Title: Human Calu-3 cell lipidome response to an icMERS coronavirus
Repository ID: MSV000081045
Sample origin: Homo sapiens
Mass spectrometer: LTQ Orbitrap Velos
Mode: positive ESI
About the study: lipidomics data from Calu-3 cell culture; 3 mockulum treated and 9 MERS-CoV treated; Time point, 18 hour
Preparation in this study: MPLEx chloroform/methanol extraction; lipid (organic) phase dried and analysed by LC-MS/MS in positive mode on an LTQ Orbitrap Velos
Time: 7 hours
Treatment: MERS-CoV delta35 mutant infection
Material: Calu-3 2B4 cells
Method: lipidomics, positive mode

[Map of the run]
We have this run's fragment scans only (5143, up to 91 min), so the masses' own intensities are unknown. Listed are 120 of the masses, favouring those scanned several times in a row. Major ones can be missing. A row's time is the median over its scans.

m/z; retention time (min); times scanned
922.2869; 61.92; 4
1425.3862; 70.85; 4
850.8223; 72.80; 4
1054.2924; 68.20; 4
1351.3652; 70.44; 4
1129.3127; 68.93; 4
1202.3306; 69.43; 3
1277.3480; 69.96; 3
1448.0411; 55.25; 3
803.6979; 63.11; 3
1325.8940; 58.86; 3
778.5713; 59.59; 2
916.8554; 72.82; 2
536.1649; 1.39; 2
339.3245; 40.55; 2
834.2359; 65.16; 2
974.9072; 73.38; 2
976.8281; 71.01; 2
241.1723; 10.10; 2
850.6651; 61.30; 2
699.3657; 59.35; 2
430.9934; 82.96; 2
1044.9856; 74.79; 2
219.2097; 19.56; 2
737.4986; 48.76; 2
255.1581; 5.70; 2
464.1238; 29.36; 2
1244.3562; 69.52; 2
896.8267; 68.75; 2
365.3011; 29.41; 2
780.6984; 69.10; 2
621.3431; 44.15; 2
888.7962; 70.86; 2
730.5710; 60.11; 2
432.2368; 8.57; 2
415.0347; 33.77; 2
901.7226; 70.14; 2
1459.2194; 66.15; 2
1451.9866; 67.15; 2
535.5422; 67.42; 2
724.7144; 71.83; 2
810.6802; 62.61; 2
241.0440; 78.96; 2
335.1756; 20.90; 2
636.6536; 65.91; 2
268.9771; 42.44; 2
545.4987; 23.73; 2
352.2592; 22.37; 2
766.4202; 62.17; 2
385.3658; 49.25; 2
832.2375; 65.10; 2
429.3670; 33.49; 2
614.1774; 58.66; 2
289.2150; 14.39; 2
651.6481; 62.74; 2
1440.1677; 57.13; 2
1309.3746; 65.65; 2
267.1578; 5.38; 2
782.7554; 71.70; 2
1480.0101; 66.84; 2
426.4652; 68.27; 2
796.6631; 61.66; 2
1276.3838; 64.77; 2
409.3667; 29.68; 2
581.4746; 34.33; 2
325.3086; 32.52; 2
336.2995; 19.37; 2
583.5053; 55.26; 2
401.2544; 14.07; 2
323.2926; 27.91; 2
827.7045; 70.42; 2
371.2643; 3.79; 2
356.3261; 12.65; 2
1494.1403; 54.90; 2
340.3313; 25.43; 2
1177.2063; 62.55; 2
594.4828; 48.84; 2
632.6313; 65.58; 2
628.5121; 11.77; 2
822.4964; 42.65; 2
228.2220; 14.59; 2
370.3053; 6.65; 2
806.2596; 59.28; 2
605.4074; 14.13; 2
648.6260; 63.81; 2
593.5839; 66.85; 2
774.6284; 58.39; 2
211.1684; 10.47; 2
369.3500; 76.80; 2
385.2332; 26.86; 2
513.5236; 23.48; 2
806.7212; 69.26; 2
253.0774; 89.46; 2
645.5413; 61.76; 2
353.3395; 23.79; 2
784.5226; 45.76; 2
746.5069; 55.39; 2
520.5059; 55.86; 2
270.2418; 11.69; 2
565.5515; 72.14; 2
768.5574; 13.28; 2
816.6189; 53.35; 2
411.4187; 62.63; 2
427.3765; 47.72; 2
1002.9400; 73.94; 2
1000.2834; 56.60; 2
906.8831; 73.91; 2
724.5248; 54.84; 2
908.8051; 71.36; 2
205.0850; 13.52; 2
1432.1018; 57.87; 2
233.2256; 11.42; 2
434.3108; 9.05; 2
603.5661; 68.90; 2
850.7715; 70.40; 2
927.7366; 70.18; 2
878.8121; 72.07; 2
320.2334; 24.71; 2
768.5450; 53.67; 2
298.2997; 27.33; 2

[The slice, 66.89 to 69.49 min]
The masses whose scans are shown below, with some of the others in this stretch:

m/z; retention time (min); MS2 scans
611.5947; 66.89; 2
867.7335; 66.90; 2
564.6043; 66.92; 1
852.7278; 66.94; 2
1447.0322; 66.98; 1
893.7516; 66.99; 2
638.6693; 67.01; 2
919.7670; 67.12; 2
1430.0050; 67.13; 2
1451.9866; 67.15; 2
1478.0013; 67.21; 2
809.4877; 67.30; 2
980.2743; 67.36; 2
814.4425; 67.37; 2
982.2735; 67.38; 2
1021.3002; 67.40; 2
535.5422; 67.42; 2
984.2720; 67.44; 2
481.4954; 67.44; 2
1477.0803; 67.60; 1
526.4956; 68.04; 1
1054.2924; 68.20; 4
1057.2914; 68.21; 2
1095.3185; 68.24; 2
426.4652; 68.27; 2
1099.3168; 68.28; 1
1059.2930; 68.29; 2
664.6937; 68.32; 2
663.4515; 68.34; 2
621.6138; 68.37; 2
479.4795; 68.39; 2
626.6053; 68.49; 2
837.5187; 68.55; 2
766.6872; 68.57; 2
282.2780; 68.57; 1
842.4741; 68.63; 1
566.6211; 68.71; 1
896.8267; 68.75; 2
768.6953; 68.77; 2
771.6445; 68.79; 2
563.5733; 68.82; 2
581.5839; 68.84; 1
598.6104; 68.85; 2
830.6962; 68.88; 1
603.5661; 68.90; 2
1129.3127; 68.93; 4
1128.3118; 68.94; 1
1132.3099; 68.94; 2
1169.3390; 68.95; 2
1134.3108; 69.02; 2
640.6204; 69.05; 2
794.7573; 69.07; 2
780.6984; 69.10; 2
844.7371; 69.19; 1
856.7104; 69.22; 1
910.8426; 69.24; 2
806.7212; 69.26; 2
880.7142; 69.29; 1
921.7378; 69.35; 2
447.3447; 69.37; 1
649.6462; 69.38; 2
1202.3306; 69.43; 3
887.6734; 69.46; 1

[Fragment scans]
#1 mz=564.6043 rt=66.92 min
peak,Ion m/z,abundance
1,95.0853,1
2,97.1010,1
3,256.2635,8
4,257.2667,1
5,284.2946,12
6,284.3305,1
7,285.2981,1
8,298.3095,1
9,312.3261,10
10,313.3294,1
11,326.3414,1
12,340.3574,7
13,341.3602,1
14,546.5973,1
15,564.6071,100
Likely formula C38H77NO ([M+H]+, ion C38H78NO+).
Assigned peaks:
- 95.0853 = C7H11+
- 97.1010 = C7H13+
- 256.2635 = C16H34NO+
- 284.2946 = C18H38NO+
- 284.3305 = C19H42N+
- 298.3095 = C19H40NO+
- 312.3261 = C20H42NO+
- 326.3414 = C21H44NO+
- 340.3574 = C22H46NO+
- 546.5973 = C38H76N+ (loss of H2O)
- 564.6071 = C38H78NO+ (precursor)
Candidates for C38H77NO [M+H]+, with the chance of each:
- N-octadecylicosanamide, CCCCCCCCCCCCCCCCCCCC(=O)NCCCCCCCCCCCCCCCCCC, p=0.28
- CCCCCCCCCCCCCCCCCCCCNC(=O)CCCCCCCCCCCCCCCCC (in silico), p=0.08
- N-docosylhexadecanamide, CCCCCCCCCCCCCCCCCCCCCCNC(=O)CCCCCCCCCCCCCCC, p=0.07
- none of these, p=0.57

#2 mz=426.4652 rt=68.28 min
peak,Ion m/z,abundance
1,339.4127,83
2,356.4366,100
Ion formula C28H60NO+; adduct and structure open. This scan alone may not settle the call.

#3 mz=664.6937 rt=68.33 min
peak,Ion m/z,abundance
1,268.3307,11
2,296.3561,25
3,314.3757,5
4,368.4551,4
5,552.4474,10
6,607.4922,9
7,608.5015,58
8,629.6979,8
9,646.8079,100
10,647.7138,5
Ion formula C44H90NO2+; adduct and structure open. This scan alone may not settle the call. Some main peaks are unassigned, so the spectrum may be mixed.

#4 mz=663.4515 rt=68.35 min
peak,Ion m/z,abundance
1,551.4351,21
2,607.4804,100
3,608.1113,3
Ion formula C42H64O4P+; adduct and structure open. This scan alone may not settle the call. Some main peaks are unassigned, so the spectrum may be mixed.

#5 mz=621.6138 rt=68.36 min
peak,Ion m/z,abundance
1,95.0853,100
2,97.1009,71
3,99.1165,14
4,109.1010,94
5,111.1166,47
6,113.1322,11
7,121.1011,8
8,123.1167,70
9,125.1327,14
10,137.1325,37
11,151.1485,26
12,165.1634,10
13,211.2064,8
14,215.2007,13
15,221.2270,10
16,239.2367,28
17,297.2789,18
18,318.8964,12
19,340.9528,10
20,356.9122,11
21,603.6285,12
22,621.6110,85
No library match. Candidate ion formulas, none certain: C41H81O3+ 0.53. Top candidate: [M+H]+ of C41H80O3. If C41H81O3+: fragment formulas: 297.2789 C19H37O2+, 239.2367 C16H31O+, 221.2270 C16H29+, 215.2007 C13H27O2+, 211.2064 C14H27O+, 165.1634 C12H21+, 151.1485 C11H19+, 137.1325 C10H17+, 125.1327 C9H17+, 123.1167 C9H15+, 121.1011 C9H13+, 113.1322 C8H17+, 111.1166 C8H15+, 109.1010 C8H13+, 99.1165 C7H15+, 97.1009 C7H13+, 95.0853 C7H11+.

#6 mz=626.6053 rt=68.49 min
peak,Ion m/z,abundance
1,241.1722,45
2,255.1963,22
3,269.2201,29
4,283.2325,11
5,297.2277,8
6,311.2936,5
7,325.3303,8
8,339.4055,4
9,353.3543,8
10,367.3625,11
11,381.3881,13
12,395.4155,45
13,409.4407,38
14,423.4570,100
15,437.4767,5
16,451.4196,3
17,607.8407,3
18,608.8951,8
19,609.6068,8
Best ion formula, uncertain: C39H80NO4+. This scan alone may not settle the call.
Assigned peaks:
- 255.1963 = C15H27O3+
- 311.2936 = C20H39O2+
- 409.4407 = C28H57O+
- 423.4570 = C29H59O+

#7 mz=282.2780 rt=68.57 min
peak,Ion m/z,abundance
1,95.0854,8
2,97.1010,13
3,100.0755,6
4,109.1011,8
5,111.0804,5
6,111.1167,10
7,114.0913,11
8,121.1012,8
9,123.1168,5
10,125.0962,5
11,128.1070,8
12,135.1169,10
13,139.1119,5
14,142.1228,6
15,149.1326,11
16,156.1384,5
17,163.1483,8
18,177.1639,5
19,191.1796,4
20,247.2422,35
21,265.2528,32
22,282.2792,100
A weak lead: FA 18:1 amide, C18H35NO, [M+H]+.
Assigned peaks:
- 95.0854 = C7H11+ (loss of C11H25NO)
- 97.1010 = C7H13+ (loss of C11H23NO)
- 100.0755 = C5H10NO+ (loss of C13H26)
- 109.1011 = C8H13+ (loss of C10H23NO)
- 111.0804 = C7H11O+ (loss of C11H25N)
- 111.1167 = C8H15+ (loss of C10H21NO)
- 114.0913 = C6H12NO+ (loss of C12H24)
- 121.1012 = C9H13+
- 123.1168 = C9H15+ (loss of C9H21NO)
- 125.0962 = C8H13O+ (loss of C10H23N)
- 128.1070 = C7H14NO+ (loss of C11H22)
- 135.1169 = C10H15+
- 139.1119 = C9H15O+ (loss of C9H21N)
- 142.1228 = C8H16NO+ (loss of C10H20)
- 149.1326 = C11H17+
- 156.1384 = C9H18NO+ (loss of C9H18)
- 247.2422 = C18H31+ (loss of H2O + NH3)
- 265.2528 = C18H33O+ (loss of NH3)
- 282.2792 = C18H36NO+ (precursor)

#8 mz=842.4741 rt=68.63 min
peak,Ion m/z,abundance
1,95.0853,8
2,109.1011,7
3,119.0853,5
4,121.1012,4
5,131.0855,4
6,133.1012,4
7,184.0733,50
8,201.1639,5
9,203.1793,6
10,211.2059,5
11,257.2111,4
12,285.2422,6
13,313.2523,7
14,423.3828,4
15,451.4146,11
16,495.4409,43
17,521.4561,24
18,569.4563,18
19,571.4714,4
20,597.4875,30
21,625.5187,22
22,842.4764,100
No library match. No confident formula. Low-mass fragments fit 133.1012 C10H13+, 131.0855 C10H11+, 121.1012 C9H13+, 119.0853 C9H11+, 109.1011 C8H13+, 95.0853 C7H11+.

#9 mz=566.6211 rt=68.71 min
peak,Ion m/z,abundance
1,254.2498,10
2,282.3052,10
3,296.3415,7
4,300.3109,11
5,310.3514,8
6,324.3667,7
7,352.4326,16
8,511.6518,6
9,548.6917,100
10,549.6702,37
Reads as inorganic or metal-containing ion.

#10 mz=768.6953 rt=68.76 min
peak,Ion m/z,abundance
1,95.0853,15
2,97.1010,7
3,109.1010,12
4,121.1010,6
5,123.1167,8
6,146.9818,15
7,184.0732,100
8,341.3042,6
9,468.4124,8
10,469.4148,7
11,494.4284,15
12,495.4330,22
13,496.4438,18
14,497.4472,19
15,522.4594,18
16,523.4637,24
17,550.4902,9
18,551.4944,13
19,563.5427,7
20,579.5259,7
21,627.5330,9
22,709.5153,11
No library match. No confident formula. Low-mass fragments fit 123.1167 C9H15+, 121.1010 C9H13+, 109.1010 C8H13+, 97.1010 C7H13+, 95.0853 C7H11+.

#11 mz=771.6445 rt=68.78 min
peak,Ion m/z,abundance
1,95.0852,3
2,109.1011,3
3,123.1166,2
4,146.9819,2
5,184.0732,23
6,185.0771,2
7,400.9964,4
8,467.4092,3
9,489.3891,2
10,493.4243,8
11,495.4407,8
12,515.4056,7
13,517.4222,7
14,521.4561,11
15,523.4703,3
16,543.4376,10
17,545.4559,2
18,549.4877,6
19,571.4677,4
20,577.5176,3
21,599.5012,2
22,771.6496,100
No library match. No confident formula. Low-mass fragments fit 123.1166 C9H15+, 109.1011 C8H13+, 95.0852 C7H11+.

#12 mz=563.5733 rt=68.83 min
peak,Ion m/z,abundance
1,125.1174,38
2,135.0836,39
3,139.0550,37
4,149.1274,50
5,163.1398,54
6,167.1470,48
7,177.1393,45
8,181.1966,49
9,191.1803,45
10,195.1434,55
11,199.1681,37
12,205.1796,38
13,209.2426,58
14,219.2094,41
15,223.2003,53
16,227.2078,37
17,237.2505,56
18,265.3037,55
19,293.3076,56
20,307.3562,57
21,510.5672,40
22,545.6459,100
Best ion formula, uncertain: C38H75O2+. This scan alone may not settle the call.

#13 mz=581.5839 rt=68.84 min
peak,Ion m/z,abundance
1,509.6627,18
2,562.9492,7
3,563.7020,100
Reads as inorganic or metal-containing ion.

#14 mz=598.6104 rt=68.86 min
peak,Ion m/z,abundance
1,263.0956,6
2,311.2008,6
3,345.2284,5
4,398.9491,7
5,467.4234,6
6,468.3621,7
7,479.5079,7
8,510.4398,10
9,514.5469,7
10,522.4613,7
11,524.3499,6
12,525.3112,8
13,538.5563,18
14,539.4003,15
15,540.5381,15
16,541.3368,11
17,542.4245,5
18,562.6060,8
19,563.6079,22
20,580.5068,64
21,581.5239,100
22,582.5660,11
Best ion formula, uncertain: C38H80NO3+. This scan alone may not settle the call.

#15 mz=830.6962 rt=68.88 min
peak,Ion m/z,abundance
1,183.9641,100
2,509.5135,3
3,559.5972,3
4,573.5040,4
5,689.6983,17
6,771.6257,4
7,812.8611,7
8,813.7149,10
Best ion formula, uncertain: C48H97NO7P+.
Assigned peaks:
- 183.9641 = C2H3NO7P+

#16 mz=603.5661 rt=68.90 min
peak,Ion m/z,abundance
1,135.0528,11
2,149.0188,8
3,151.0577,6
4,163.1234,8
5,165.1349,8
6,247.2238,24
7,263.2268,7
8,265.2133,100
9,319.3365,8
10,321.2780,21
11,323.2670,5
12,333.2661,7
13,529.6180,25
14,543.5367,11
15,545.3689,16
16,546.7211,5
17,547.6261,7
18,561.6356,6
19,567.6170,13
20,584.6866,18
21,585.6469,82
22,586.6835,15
Best ion formula, uncertain: C38H76NaO3+. This ion alone may not settle the call.

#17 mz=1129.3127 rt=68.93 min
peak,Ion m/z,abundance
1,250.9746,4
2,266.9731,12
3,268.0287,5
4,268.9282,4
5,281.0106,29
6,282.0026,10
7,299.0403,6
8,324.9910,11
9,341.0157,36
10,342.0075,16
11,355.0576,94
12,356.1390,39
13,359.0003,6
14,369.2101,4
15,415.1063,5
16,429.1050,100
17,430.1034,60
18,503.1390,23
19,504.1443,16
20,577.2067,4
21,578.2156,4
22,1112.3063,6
Reads as siloxane background ion. This scan alone may not settle the call.

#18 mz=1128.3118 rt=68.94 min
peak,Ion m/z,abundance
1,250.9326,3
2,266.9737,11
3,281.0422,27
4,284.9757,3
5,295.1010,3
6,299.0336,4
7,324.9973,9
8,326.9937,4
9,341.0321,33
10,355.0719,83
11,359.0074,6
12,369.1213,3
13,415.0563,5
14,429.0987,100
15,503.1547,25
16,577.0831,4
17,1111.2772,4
Reads as siloxane background ion. This scan alone may not settle the call.

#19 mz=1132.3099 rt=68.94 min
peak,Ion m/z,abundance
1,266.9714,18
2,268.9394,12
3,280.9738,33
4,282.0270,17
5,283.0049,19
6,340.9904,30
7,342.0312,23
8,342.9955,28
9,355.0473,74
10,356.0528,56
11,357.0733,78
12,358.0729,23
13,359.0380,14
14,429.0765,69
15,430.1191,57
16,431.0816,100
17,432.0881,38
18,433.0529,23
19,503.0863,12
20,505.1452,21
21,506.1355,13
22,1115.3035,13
Reads as siloxane background ion. This scan alone may not settle the call.

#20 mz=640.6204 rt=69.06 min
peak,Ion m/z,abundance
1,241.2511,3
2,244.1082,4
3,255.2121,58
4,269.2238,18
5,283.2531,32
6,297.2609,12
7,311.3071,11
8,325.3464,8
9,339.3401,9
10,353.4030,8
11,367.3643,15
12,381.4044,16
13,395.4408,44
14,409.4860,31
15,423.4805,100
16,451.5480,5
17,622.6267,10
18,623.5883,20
Best ion formula, uncertain: C40H82NO4+.

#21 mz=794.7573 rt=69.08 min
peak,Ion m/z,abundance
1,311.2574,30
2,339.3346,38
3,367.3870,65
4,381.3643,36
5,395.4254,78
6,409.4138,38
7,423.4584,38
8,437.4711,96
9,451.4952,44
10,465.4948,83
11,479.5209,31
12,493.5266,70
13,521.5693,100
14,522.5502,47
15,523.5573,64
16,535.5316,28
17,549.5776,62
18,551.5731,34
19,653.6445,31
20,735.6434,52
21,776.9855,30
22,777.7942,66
Best ion formula, uncertain: C50H100NO5+.

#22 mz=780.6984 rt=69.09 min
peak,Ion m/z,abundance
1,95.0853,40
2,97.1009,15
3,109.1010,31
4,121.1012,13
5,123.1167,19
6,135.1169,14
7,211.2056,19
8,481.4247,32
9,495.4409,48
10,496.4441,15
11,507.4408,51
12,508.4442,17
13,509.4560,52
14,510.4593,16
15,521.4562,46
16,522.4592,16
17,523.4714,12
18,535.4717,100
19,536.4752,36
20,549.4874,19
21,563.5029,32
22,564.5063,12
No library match. No confident formula. Low-mass fragments fit 135.1169 C10H15+, 123.1167 C9H15+, 121.1012 C9H13+, 109.1010 C8H13+, 97.1009 C7H13+, 95.0853 C7H11+.

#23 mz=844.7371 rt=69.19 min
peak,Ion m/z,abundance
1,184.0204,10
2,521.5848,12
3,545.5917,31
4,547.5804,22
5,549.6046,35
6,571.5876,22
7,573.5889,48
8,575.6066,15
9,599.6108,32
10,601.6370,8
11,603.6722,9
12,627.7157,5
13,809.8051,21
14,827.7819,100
Best ion formula, uncertain: C53H98NO6+. This scan alone may not settle the call.

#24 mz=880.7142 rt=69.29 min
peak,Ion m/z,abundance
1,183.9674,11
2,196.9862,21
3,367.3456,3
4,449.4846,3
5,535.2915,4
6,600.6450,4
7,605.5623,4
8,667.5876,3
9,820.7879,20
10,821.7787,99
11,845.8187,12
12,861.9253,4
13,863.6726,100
Best ion formula, uncertain: C52H99NO7P+. This scan alone may not settle the call.

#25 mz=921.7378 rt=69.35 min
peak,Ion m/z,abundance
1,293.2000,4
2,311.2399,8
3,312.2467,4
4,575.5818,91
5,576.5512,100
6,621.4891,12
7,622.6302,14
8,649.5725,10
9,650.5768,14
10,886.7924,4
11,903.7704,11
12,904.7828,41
Best ion formula, uncertain: C54H102N2O7P+. This ion alone may not settle the call.

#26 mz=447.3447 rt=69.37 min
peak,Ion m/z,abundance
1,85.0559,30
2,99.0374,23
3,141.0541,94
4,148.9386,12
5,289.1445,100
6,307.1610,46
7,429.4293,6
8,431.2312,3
Best ion formula, uncertain: C28H47O4+. Some main peaks are unassigned, so the spectrum may be mixed.

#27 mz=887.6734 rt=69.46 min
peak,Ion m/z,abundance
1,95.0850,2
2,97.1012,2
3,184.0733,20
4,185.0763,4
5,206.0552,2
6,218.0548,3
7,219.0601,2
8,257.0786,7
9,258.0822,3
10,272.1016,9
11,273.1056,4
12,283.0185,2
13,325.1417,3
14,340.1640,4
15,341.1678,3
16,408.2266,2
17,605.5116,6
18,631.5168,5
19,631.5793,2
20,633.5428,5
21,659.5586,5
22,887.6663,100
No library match. No confident formula. Low-mass fragments fit 97.1012 C7H13+, 95.0850 C7H11+.

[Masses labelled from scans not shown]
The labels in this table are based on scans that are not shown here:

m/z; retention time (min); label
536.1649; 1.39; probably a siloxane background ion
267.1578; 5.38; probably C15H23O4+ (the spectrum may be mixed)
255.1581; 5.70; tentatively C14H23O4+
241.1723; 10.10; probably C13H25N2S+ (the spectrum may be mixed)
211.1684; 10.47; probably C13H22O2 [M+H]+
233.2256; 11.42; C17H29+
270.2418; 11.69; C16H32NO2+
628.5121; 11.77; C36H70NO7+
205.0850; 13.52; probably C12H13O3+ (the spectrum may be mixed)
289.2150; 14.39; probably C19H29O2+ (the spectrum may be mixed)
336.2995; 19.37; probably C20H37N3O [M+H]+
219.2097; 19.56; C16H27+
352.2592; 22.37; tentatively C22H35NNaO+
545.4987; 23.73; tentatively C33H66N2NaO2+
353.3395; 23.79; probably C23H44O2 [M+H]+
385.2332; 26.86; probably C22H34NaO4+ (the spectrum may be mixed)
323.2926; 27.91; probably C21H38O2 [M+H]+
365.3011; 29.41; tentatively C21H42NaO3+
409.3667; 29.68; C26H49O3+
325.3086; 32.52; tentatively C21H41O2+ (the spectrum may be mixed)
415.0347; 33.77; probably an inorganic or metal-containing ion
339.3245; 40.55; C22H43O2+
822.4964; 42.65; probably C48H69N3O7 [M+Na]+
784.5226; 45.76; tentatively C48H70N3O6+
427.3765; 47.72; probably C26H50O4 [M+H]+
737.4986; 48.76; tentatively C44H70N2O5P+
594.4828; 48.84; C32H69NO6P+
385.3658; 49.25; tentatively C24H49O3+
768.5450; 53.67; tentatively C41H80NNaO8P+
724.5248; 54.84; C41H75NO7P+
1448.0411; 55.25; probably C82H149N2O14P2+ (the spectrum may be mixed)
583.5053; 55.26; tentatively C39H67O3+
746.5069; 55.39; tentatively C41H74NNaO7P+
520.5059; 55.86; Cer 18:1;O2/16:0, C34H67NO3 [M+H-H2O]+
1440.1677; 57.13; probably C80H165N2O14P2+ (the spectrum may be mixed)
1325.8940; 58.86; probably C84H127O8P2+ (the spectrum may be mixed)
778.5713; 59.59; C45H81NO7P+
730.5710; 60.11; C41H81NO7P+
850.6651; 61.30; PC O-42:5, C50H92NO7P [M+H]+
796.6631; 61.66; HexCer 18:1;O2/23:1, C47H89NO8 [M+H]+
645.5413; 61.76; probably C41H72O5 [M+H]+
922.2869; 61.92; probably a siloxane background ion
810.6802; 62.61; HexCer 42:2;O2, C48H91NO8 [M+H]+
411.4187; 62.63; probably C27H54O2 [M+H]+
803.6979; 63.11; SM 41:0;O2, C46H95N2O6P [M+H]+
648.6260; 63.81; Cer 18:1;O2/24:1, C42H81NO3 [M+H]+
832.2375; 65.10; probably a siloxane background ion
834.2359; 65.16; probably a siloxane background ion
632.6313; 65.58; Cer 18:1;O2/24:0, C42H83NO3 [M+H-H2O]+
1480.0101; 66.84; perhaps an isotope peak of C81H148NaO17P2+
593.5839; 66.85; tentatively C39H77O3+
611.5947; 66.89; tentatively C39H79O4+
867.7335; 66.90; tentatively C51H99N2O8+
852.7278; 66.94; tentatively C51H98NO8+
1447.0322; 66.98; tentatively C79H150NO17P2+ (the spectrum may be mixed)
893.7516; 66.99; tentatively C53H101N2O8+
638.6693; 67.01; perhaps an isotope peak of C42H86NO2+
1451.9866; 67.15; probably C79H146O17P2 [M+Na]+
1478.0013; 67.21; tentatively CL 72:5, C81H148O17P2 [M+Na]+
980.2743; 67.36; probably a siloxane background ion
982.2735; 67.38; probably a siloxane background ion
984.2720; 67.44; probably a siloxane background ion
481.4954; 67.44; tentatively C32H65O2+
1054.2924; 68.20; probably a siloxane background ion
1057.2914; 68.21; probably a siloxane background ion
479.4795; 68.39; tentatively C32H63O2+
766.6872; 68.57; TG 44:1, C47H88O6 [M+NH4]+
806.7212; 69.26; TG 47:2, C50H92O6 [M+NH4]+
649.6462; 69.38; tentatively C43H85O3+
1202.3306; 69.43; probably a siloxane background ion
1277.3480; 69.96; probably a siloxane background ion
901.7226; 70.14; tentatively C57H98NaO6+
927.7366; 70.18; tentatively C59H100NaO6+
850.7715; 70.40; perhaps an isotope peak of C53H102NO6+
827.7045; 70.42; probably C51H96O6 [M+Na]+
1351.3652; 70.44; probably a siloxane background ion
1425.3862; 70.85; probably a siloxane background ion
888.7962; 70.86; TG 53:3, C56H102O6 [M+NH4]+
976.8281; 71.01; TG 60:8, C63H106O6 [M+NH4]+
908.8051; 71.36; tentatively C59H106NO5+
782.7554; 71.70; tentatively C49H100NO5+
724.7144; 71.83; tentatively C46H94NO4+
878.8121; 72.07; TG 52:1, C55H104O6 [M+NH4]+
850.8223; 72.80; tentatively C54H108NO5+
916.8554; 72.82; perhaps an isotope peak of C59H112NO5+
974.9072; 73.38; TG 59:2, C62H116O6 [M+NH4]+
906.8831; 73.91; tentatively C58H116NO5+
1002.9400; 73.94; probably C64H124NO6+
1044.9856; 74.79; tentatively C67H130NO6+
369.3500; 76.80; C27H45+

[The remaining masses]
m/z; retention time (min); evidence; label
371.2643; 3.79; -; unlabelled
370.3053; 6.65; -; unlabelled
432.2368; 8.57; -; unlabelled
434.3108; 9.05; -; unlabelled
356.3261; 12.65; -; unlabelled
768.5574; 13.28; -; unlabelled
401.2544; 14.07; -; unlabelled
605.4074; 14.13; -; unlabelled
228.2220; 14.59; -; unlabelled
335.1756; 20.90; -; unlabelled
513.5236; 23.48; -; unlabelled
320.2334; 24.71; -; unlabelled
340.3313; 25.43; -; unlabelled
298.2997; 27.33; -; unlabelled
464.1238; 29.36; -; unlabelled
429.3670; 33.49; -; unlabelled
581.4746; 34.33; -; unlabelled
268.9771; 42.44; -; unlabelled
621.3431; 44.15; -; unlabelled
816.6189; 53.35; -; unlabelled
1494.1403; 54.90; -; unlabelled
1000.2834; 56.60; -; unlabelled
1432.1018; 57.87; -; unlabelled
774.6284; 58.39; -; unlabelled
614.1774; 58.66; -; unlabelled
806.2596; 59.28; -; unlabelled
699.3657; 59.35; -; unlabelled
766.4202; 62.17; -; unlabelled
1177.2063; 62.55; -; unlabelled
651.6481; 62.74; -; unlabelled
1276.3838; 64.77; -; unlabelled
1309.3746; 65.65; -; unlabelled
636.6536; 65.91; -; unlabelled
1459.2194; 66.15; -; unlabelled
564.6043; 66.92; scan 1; probably C38H77NO [M+H]+
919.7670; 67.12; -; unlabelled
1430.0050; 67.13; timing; probably [M+H]+ of the molecule that gives 1451.9866 (C79H146O17P2)
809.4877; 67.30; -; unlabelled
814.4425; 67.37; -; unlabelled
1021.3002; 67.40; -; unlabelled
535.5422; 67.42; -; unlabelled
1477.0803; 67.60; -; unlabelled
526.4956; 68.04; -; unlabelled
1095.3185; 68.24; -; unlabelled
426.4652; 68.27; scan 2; probably C28H60NO+
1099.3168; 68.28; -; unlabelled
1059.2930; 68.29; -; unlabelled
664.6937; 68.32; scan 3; probably C44H90NO2+ (the spectrum may be mixed)
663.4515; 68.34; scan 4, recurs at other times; probably C42H64O4P+ (the spectrum may be mixed) (perhaps background, or a peak's tail)
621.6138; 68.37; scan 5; unlabelled
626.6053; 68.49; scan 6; tentatively C39H80NO4+
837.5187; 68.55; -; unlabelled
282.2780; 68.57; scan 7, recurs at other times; tentatively FA 18:1 amide, C18H35NO [M+H]+, usually a lab contaminant (perhaps background, or a peak's tail)
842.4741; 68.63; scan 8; unlabelled
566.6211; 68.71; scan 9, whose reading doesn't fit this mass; unlabelled
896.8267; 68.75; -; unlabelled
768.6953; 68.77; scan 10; unlabelled
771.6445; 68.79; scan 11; unlabelled
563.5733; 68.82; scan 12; tentatively C38H75O2+
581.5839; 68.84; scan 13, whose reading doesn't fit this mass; unlabelled
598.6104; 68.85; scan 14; tentatively C38H80NO3+
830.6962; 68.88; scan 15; tentatively C48H97NO7P+
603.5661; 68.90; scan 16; tentatively C38H76NaO3+
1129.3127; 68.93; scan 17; probably a siloxane background ion
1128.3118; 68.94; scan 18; probably a siloxane background ion
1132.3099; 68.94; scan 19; probably a siloxane background ion
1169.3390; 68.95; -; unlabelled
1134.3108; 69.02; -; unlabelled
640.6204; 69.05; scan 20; tentatively C40H82NO4+
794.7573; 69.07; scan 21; tentatively C50H100NO5+
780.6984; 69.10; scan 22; unlabelled
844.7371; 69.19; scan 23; tentatively C53H98NO6+
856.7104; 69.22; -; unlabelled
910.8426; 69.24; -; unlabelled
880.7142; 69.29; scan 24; tentatively C52H99NO7P+
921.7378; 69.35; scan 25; tentatively C54H102N2O7P+
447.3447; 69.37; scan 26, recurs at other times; tentatively C28H47O4+ (the spectrum may be mixed) (perhaps background, or a peak's tail)
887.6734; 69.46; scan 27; unlabelled
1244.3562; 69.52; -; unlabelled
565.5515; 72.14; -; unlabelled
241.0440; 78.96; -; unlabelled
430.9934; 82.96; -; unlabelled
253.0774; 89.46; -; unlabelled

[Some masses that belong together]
- At 67.15 min, 2 masses probably come from one molecule, C79H146O17P2: 1451.9866 [M+Na]+ and 1430.0050 [M+H]+.